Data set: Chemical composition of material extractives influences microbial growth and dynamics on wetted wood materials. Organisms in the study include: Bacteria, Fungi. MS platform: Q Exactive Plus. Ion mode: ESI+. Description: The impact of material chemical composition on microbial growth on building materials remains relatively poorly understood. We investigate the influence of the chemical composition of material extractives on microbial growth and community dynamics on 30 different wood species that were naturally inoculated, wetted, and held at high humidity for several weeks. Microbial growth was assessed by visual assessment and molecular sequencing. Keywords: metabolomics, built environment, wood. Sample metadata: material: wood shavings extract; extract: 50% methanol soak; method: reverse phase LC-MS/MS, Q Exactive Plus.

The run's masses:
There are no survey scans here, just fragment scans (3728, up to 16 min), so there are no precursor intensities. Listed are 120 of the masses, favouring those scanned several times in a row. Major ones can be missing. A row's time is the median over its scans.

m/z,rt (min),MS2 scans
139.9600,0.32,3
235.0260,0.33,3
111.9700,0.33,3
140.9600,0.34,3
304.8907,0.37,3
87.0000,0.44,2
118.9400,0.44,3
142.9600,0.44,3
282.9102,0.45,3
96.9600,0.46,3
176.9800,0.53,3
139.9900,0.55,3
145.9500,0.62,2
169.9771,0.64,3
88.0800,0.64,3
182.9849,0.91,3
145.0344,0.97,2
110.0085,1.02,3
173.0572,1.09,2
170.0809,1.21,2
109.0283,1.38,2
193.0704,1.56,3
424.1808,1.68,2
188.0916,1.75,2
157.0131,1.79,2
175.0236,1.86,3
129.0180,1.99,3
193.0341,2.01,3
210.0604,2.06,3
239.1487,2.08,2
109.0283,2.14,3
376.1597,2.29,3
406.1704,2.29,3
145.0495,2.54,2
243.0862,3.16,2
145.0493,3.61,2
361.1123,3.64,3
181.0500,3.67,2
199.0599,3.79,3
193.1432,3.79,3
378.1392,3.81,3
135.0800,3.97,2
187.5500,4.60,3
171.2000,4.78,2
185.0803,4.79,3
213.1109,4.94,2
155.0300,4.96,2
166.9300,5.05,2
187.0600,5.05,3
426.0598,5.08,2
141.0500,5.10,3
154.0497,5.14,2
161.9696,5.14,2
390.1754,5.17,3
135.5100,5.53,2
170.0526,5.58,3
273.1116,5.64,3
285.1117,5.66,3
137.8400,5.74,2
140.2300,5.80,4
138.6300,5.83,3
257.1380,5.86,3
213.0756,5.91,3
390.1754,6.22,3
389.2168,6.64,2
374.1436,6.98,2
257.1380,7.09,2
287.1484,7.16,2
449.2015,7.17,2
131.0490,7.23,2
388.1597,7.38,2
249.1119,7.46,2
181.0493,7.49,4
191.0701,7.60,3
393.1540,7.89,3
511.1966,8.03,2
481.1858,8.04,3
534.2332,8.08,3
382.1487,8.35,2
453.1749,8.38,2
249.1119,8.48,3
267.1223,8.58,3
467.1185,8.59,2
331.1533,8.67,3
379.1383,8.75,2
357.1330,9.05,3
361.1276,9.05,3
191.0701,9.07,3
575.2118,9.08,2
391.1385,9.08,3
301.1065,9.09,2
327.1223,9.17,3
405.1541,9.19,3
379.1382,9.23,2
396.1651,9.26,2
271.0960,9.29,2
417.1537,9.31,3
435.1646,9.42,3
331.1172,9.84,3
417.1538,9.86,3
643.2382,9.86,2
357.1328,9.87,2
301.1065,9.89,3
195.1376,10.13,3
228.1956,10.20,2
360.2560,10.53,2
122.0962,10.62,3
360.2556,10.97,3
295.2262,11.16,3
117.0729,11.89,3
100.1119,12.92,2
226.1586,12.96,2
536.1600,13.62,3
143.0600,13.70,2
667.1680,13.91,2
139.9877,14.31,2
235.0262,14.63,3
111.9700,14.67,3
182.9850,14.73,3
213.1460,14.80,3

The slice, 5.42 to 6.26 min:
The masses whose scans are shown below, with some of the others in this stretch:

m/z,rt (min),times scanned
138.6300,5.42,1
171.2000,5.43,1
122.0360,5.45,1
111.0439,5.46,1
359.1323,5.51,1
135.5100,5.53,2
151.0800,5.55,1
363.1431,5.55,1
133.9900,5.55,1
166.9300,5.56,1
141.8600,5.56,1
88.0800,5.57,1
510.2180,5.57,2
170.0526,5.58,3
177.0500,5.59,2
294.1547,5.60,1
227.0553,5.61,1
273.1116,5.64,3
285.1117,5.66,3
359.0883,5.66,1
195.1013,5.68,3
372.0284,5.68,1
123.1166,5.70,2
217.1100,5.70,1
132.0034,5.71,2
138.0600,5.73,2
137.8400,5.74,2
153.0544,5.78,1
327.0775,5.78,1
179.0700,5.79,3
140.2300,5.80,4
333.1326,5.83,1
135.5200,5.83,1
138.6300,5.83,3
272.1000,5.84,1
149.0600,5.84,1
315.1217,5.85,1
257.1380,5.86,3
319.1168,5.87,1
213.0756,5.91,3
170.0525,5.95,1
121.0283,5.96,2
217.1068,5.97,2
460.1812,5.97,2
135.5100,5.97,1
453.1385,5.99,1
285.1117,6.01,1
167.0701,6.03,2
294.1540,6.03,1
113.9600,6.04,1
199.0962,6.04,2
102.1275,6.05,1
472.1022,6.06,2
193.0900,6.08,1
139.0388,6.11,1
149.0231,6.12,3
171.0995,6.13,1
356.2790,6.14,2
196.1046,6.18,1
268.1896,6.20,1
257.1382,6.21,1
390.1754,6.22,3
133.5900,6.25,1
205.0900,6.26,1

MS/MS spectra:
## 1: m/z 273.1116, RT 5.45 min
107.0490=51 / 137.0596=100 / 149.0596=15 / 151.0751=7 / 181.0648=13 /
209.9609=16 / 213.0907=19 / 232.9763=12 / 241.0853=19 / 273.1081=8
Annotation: Composition C16H17O4+; not identified further. Estimated probability 1.00.
Fragment ions: 241.0853 C15H13O3+ loss of CH4O; 213.0907 C14H13O2+ loss of C2H4O2; 181.0648 C13H9O+ loss of C3H8O3; 151.0751 C9H11O2+; 149.0596 C9H9O2+; 137.0596 C8H9O2+; 107.0490 C7H7O+

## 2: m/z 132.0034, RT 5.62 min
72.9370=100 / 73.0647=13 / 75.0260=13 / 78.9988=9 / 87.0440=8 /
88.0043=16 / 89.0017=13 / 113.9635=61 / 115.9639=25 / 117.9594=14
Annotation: Not annotated.

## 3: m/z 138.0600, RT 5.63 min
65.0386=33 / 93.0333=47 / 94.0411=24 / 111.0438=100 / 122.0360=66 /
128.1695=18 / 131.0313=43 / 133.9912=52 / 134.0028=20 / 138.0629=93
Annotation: No confident match or formula.

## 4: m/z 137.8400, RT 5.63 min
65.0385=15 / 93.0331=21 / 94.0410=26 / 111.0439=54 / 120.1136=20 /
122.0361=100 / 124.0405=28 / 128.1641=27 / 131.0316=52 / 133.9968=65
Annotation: Unassigned.

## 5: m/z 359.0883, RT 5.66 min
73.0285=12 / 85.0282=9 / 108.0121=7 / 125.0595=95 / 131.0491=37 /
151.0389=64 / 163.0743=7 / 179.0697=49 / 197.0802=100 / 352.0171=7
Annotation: Small ions: 85.0282 C4H5O2+, 73.0285 C3H5O2+. Formula candidates: C12H20N2NaO7S+, score 0.35; C17H15N2O7+, score 0.12.

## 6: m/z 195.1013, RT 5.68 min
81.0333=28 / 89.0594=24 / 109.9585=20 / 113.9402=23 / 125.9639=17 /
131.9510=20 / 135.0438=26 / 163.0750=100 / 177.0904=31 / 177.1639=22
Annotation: Likely formula C11H14O3 ([M+H]+, ion C11H15O3+). Estimated probability 0.89.
Fragment ions: 177.0904 C11H13O2+ loss of H2O; 163.0750 C10H11O2+ loss of CH4O; 135.0438 C8H7O2+ loss of C3H8O; 81.0333 C5H5O+

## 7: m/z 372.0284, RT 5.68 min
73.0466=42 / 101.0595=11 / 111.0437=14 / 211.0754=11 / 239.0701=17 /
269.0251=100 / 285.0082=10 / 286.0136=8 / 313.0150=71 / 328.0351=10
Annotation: Likely siloxane background ion. Estimated probability 0.95.

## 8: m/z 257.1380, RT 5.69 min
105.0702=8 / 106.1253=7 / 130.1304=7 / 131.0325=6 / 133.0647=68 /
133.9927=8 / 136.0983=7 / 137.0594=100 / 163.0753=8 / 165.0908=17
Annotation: Tentatively 2-[4-(3-Hydroxypropyl)-2-methoxyphenoxy]-1,3-propanediol, COc1cc(CCCO)ccc1OC(CO)CO (C13H20O5, [M+H]+). Estimated probability 0.63.
Structure candidates for C13H20O5 [M+H]+, most likely first: 2-[4-(3-Hydroxypropyl)-2-methoxyphenoxy]-1,3-propanediol, COc1cc(CCCO)ccc1OC(CO)CO (0.63); not listed (0.37)
Fragment ions: 165.0908 C10H13O2+ loss of C3H8O3; 163.0753 C10H11O2+; 137.0594 C8H9O2+; 133.0647 C9H9O+; 105.0702 C8H9+

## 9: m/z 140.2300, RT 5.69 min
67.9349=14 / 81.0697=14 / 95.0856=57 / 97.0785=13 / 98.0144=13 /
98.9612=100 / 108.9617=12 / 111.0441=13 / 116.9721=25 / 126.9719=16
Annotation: Unassigned.

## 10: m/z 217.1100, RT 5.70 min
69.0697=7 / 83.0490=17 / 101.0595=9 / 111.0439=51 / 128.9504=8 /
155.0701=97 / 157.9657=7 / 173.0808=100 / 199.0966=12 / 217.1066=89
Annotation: Small ions: 69.0697 C5H9+.

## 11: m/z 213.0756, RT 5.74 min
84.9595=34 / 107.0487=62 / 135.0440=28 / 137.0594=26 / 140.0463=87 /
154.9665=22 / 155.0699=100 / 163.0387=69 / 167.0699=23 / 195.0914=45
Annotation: Likely formula C10H12O5 ([M+H]+, ion C10H13O5+). Estimated probability 0.96.
Structure candidates for C10H12O5 [M+H]+, most likely first: Danielone, COc1cc(C(=O)CO)cc(OC)c1O (0.34); not listed (0.66)
Fragment ions: 167.0699 C9H11O3+ loss of CH2O2; 163.0387 C9H7O3+; 155.0699 C8H11O3+ loss of C2H2O2; 140.0463 C7H8O3+•; 137.0594 C8H9O2+ loss of C2H4O3; 135.0440 C8H7O2+ loss of C2H6O3; 107.0487 C7H7O+

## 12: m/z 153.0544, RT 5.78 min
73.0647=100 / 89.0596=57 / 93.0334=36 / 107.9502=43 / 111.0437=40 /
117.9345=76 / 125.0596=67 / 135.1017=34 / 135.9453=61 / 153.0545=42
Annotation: Composition C8H9O3+; not identified further.

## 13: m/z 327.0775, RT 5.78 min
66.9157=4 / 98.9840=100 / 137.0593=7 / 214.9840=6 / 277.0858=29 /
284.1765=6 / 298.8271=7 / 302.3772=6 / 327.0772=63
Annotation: Formula candidates: C18H16O4P+, score 0.75; C19H16ClO3+, score 0.10. Top candidate: [M+H]+ of C18H15O4P.

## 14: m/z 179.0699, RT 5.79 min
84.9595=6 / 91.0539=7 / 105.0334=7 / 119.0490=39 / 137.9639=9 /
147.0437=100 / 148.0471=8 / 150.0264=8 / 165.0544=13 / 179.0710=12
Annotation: Composition C10H11O3+; not identified further. Estimated probability 1.00.
Fragment ions: 179.0710 C10H11O3+ precursor; 165.0544 C9H9O3+ loss of CH2; 147.0437 C9H7O2+ loss of CH4O; 119.0490 C8H7O+ loss of C2H4O2; 105.0334 C7H5O+ loss of C3H6O2; 91.0539 C7H7+ loss of C3H4O3

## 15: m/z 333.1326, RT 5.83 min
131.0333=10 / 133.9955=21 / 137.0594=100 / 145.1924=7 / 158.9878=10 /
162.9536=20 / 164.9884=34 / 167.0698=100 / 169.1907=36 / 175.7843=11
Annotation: Composition C18H21O6+; not identified further. A better scan would help confirm this. Estimated probability 0.98.
Fragment ions: 167.0698 C9H11O3+; 137.0594 C8H9O2+; 131.0333 C5H7O4+

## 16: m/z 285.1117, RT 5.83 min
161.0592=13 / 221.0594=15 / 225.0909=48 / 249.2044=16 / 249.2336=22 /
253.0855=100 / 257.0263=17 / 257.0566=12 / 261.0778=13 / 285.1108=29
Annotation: Composition C17H17O4+; not identified further. Estimated probability 0.95.
Fragment ions: 285.1108 C17H17O4+ precursor; 253.0855 C16H13O3+ loss of CH4O; 225.0909 C15H13O2+ loss of C2H4O2; 221.0594 C15H9O2+; 161.0592 C10H9O2+

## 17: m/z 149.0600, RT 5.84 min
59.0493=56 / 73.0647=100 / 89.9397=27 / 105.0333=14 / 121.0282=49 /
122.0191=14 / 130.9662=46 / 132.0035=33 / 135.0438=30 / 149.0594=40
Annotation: Composition C9H9O2+; not identified further.

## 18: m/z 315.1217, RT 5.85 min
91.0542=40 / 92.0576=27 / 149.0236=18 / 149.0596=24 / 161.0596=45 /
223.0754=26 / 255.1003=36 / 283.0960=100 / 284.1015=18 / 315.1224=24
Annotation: Likely formula C18H18O5 ([M+H]+, ion C18H19O5+). Estimated probability 0.74.
Fragment ions: 315.1224 C18H19O5+ precursor; 283.0960 C17H15O4+ loss of CH4O; 255.1003 C16H15O3+ loss of C2H4O2; 223.0754 C15H11O2+ loss of C3H8O3; 161.0596 C10H9O2+; 149.0596 C9H9O2+; 149.0236 C8H5O3+; 91.0542 C7H7+

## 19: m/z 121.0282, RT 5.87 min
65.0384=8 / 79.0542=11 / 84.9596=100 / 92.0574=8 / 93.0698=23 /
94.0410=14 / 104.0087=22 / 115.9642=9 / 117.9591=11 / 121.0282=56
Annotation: Ion formula probably C7H5O2+. Much of the strong signal is not assigned to this ion.

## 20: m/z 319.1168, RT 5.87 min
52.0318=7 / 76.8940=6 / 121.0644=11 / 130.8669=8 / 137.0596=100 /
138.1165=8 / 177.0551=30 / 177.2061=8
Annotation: Composition C17H19O6+; not identified further. Estimated probability 0.94.
Fragment ions: 177.0551 C10H9O3+; 137.0596 C8H9O2+; 121.0644 C8H9O+

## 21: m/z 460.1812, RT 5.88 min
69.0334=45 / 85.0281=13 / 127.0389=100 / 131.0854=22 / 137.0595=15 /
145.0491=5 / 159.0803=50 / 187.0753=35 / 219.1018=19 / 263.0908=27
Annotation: Likely formula C20H26O11 ([M+NH4]+, ion C20H30NO11+). Estimated probability 0.96.
Fragment ions: 263.0908 C14H15O5+; 219.1018 C13H15O3+; 187.0753 C12H11O2+; 159.0803 C11H11O+; 145.0491 C6H9O4+; 137.0595 C8H9O2+; 131.0854 C10H11+; 127.0389 C6H7O3+; 85.0281 C4H5O2+; 69.0334 C4H5O+

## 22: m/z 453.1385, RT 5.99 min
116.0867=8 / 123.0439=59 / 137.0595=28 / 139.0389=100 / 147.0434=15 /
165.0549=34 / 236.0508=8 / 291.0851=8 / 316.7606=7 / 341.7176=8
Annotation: [M+H]+ of C21H24O11; a weak lead is Catechin 7-O-glucopyranoside, OCC1OC(Oc2cc(O)c3c(c2)OC(c2ccc(O)c(O)c2)C(O)C3)C(O)C(O)C1O or something close to it. Estimated probability 0.52.
Structure candidates for C21H24O11 [M+H]+, most likely first: Catechin 7-O-glucopyranoside, OCC1OC(Oc2cc(O)c3c(c2)OC(c2ccc(O)c(O)c2)C(O)C3)C(O)C(O)C1O (0.30); Catechin-5-O-glucoside, OCC1OC(Oc2cc(O)cc3c2CC(O)C(c2ccc(O)c(O)c2)O3)C(O)C(O)C1O (0.17); Catechin 4'-O-glucopyranoside, OCC1OC(Oc2ccc(C3Oc4cc(O)cc(O)c4CC3O)cc2O)C(O)C(O)C1O (0.07); Catechin 3'-glucoside, OCC1OC(Oc2cc(C3Oc4cc(O)cc(O)c4CC3O)ccc2O)C(O)C(O)C1O (0.05); not listed (0.41)
Fragment ions: 291.0851 C15H15O6+; 165.0549 C9H9O3+; 147.0434 C9H7O2+; 139.0389 C7H7O3+; 137.0595 C8H9O2+; 123.0439 C7H7O2+

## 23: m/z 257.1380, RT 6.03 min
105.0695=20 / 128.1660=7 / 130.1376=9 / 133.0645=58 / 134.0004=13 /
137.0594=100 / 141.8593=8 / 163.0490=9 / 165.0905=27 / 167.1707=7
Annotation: Tentatively 2-[4-(3-Hydroxypropyl)-2-methoxyphenoxy]-1,3-propanediol, COc1cc(CCCO)ccc1OC(CO)CO (C13H20O5, [M+H]+). Estimated probability 0.61.
Structure candidates for C13H20O5 [M+H]+, most likely first: 2-[4-(3-Hydroxypropyl)-2-methoxyphenoxy]-1,3-propanediol, COc1cc(CCCO)ccc1OC(CO)CO (0.61); not listed (0.39)
Fragment ions: 165.0905 C10H13O2+ loss of C3H8O3; 137.0594 C8H9O2+; 133.0645 C9H9O+; 105.0695 C8H9+

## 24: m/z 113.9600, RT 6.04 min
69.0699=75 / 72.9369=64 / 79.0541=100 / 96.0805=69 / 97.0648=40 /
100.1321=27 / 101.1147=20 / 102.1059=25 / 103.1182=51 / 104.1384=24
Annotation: Not annotated.

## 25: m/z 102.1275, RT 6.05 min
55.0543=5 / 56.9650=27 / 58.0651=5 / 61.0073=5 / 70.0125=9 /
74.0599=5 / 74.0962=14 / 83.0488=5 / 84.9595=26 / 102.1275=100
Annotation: Composition C6H16N+; not identified further.

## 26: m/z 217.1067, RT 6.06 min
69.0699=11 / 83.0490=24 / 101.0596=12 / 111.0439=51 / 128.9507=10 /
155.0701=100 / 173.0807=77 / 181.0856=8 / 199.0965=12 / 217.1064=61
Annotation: Tentatively Lactone G (AA-DEG), O=C1CCCCC(=O)OCCOCCO1 (C10H16O5, [M+H]+). Estimated probability 0.61.
Structure candidates for C10H16O5 [M+H]+, most likely first: Lactone G (AA-DEG), O=C1CCCCC(=O)OCCOCCO1 (0.61); not listed (0.39)
Fragment ions: 217.1064 C10H17O5+ precursor; 199.0965 C10H15O4+ loss of H2O; 181.0856 C10H13O3+ loss of 2 H2O; 173.0807 C8H13O4+ loss of C2H4O; 155.0701 C8H11O3+ loss of C2H6O2; 111.0439 C6H7O2+; 101.0596 C5H9O2+; 83.0490 C5H7O+; 69.0699 C5H9+

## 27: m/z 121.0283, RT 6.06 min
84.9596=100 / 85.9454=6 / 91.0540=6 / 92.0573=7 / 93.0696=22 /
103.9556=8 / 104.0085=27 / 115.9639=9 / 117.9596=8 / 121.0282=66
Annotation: Ion formula probably C7H5O2+. May be an in-source fragment. Much of the strong signal is not assigned to this ion.

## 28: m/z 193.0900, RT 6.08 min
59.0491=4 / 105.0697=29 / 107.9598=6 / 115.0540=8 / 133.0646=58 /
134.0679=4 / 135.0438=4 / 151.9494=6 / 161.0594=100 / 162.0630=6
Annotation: No annotation.

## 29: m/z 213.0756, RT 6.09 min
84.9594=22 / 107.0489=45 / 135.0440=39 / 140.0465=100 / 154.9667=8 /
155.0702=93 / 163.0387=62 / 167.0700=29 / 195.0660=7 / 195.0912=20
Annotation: [M+H]+ of C10H12O5, probably Danielone, COc1cc(C(=O)CO)cc(OC)c1O. Estimated probability 0.74.
Structure candidates for C10H12O5 [M+H]+, most likely first: Danielone, COc1cc(C(=O)CO)cc(OC)c1O (0.74); not listed (0.26)
Fragment ions: 195.0660 C10H11O4+ loss of H2O; 167.0700 C9H11O3+ loss of CH2O2; 163.0387 C9H7O3+; 155.0702 C8H11O3+ from *c1cc(OC)c(O)c(OC)c1; 140.0465 C7H8O3+•; 135.0440 C8H7O2+ methylenedioxybenzyl or methoxybenzoyl; 107.0489 C7H7O+

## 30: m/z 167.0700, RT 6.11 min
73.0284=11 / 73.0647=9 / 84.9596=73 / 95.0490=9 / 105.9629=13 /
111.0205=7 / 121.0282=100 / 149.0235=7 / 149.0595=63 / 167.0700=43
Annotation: Composition C9H11O3+; not identified further. May be an in-source fragment. Estimated probability 1.00.
Fragment ions: 167.0700 C9H11O3+ precursor; 149.0595 C9H9O2+ loss of H2O; 121.0282 C7H5O2+ loss of C2H6O; 95.0490 C6H7O+ loss of C3H4O2; 73.0284 C3H5O2+ loss of C6H6O

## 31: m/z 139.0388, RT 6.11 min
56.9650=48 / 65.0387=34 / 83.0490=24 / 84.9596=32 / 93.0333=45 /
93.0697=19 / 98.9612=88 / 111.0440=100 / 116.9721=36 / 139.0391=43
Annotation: Composition C7H7O3+; not identified further.

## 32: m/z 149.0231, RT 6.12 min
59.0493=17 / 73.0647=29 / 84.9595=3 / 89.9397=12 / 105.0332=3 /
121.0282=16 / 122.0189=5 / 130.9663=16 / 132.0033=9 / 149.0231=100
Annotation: Ion formula probably C8H5O3+. May be an in-source fragment.

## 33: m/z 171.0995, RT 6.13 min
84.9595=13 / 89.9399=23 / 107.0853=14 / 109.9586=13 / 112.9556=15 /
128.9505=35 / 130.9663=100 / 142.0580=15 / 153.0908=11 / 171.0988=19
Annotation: Small ions: 107.0853 C8H11+.

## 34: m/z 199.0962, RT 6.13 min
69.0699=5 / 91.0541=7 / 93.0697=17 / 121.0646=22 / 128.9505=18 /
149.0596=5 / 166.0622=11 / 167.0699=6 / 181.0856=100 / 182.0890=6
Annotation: Likely formula C10H14O4 ([M+H]+, ion C10H15O4+). Estimated probability 0.99. Likely class: Phenols.
Fragment ions: 181.0856 C10H13O3+ loss of H2O; 167.0699 C9H11O3+ loss of CH4O; 166.0622 C9H10O3+•; 149.0596 C9H9O2+; 121.0646 C8H9O+ loss of C2H6O3; 93.0697 C7H9+; 91.0541 C7H7+; 69.0699 C5H9+

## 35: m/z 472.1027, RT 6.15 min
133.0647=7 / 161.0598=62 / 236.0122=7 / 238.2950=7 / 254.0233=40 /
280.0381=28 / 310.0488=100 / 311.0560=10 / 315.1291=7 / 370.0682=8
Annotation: Precursor loses C6H10O5 to 310.0488. Formula candidates: C18H22N3O10S+, score 0.16.

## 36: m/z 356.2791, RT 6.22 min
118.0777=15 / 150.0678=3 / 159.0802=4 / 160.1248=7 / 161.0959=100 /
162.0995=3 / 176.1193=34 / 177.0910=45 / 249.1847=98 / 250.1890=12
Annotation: Tentatively 1,4-bis(2-tert-butylperoxypropan-2-yl)benzene, CC(C)(C)OOC(C)(C)c1ccc(C(C)(C)OOC(C)(C)C)cc1 (C20H34O4, [M+NH4]+). Estimated probability 0.57.
Structure candidates for C20H34O4 [M+NH4]+, most likely first: 1,4-bis(2-tert-butylperoxypropan-2-yl)benzene, CC(C)(C)OOC(C)(C)c1ccc(C(C)(C)OOC(C)(C)C)cc1 (0.57); not listed (0.43)
Fragment ions: 177.0910 C11H13O2+; 176.1193 C12H16O+•; 161.0959 C11H13O+; 118.0777 C9H10+•

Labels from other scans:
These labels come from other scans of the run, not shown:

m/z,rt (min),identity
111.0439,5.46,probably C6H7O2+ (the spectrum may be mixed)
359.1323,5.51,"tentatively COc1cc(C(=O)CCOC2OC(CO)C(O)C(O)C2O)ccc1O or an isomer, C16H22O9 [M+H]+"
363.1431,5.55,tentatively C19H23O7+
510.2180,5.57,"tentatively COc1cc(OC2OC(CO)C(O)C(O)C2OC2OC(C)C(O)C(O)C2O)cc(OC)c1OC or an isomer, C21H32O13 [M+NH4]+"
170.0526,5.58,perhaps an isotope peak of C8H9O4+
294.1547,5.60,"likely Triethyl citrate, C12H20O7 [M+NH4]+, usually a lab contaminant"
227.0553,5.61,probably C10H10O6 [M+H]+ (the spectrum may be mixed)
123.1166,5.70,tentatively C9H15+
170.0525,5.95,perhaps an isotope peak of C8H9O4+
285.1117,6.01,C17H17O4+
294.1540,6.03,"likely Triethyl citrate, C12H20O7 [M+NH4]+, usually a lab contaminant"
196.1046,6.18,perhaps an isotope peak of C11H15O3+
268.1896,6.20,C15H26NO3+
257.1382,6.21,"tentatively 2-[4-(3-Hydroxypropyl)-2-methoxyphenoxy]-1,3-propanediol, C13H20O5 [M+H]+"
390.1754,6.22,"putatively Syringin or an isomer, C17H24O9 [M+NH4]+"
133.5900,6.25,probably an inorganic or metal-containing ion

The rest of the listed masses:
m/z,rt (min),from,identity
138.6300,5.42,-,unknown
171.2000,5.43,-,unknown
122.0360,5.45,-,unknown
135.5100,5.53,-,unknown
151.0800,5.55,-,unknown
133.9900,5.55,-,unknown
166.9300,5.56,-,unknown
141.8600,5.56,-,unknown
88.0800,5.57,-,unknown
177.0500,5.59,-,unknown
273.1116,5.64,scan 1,C16H17O4+
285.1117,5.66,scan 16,C17H17O4+
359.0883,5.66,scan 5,unknown
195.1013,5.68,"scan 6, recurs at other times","probably C11H14O3 [M+H]+ (perhaps background, or a peak's tail)"
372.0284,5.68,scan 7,probably a siloxane background ion
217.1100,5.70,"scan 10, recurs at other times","unknown (perhaps background, or a peak's tail)"
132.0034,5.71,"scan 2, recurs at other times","unknown (perhaps background, or a peak's tail)"
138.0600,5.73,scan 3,unknown
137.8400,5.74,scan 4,unknown
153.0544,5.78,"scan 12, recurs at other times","probably C8H9O3+ (perhaps background, or a peak's tail)"
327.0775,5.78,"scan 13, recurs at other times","unknown (perhaps background, or a peak's tail)"
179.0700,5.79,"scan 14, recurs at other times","C10H11O3+ (perhaps background, or a peak's tail)"
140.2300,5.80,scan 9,unknown
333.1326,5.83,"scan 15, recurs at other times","probably C18H21O6+ (perhaps background, or a peak's tail)"
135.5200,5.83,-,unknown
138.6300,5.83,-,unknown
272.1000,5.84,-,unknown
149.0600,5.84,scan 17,probably C9H9O2+
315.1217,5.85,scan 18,probably C18H18O5 [M+H]+
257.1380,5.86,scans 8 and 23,"tentatively 2-[4-(3-Hydroxypropyl)-2-methoxyphenoxy]-1,3-propanediol, C13H20O5 [M+H]+"
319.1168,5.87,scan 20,C17H19O6+
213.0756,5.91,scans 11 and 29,"likely Danielone, C10H12O5 [M+H]+"
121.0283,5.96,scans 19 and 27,tentatively C7H5O2+ (the spectrum may be mixed)
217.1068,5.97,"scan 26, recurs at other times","tentatively Lactone G (AA-DEG), C10H16O5 [M+H]+, usually a lab contaminant (perhaps background, or a peak's tail)"
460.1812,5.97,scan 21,probably C20H26O11 [M+NH4]+
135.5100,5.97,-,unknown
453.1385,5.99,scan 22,"tentatively Catechin 7-O-glucopyranoside or an isomer, C21H24O11 [M+H]+"
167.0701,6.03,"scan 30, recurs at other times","C9H11O3+ (perhaps background, or a peak's tail)"
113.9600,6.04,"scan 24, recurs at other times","unknown (perhaps background, or a peak's tail)"
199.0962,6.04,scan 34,probably C10H14O4 [M+H]+
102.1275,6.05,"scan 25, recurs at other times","probably C6H16N+ (perhaps background, or a peak's tail)"
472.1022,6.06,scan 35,unknown
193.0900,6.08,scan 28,unknown
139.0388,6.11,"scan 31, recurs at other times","probably C7H7O3+ (perhaps background, or a peak's tail)"
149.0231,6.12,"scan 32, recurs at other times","tentatively C8H5O3+ (perhaps background, or a peak's tail)"
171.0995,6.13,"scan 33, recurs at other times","unknown (perhaps background, or a peak's tail)"
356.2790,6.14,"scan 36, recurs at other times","tentatively 1,4-bis(2-tert-butylperoxypropan-2-yl)benzene, C20H34O4 [M+NH4]+, usually a lab contaminant (perhaps background, or a peak's tail)"
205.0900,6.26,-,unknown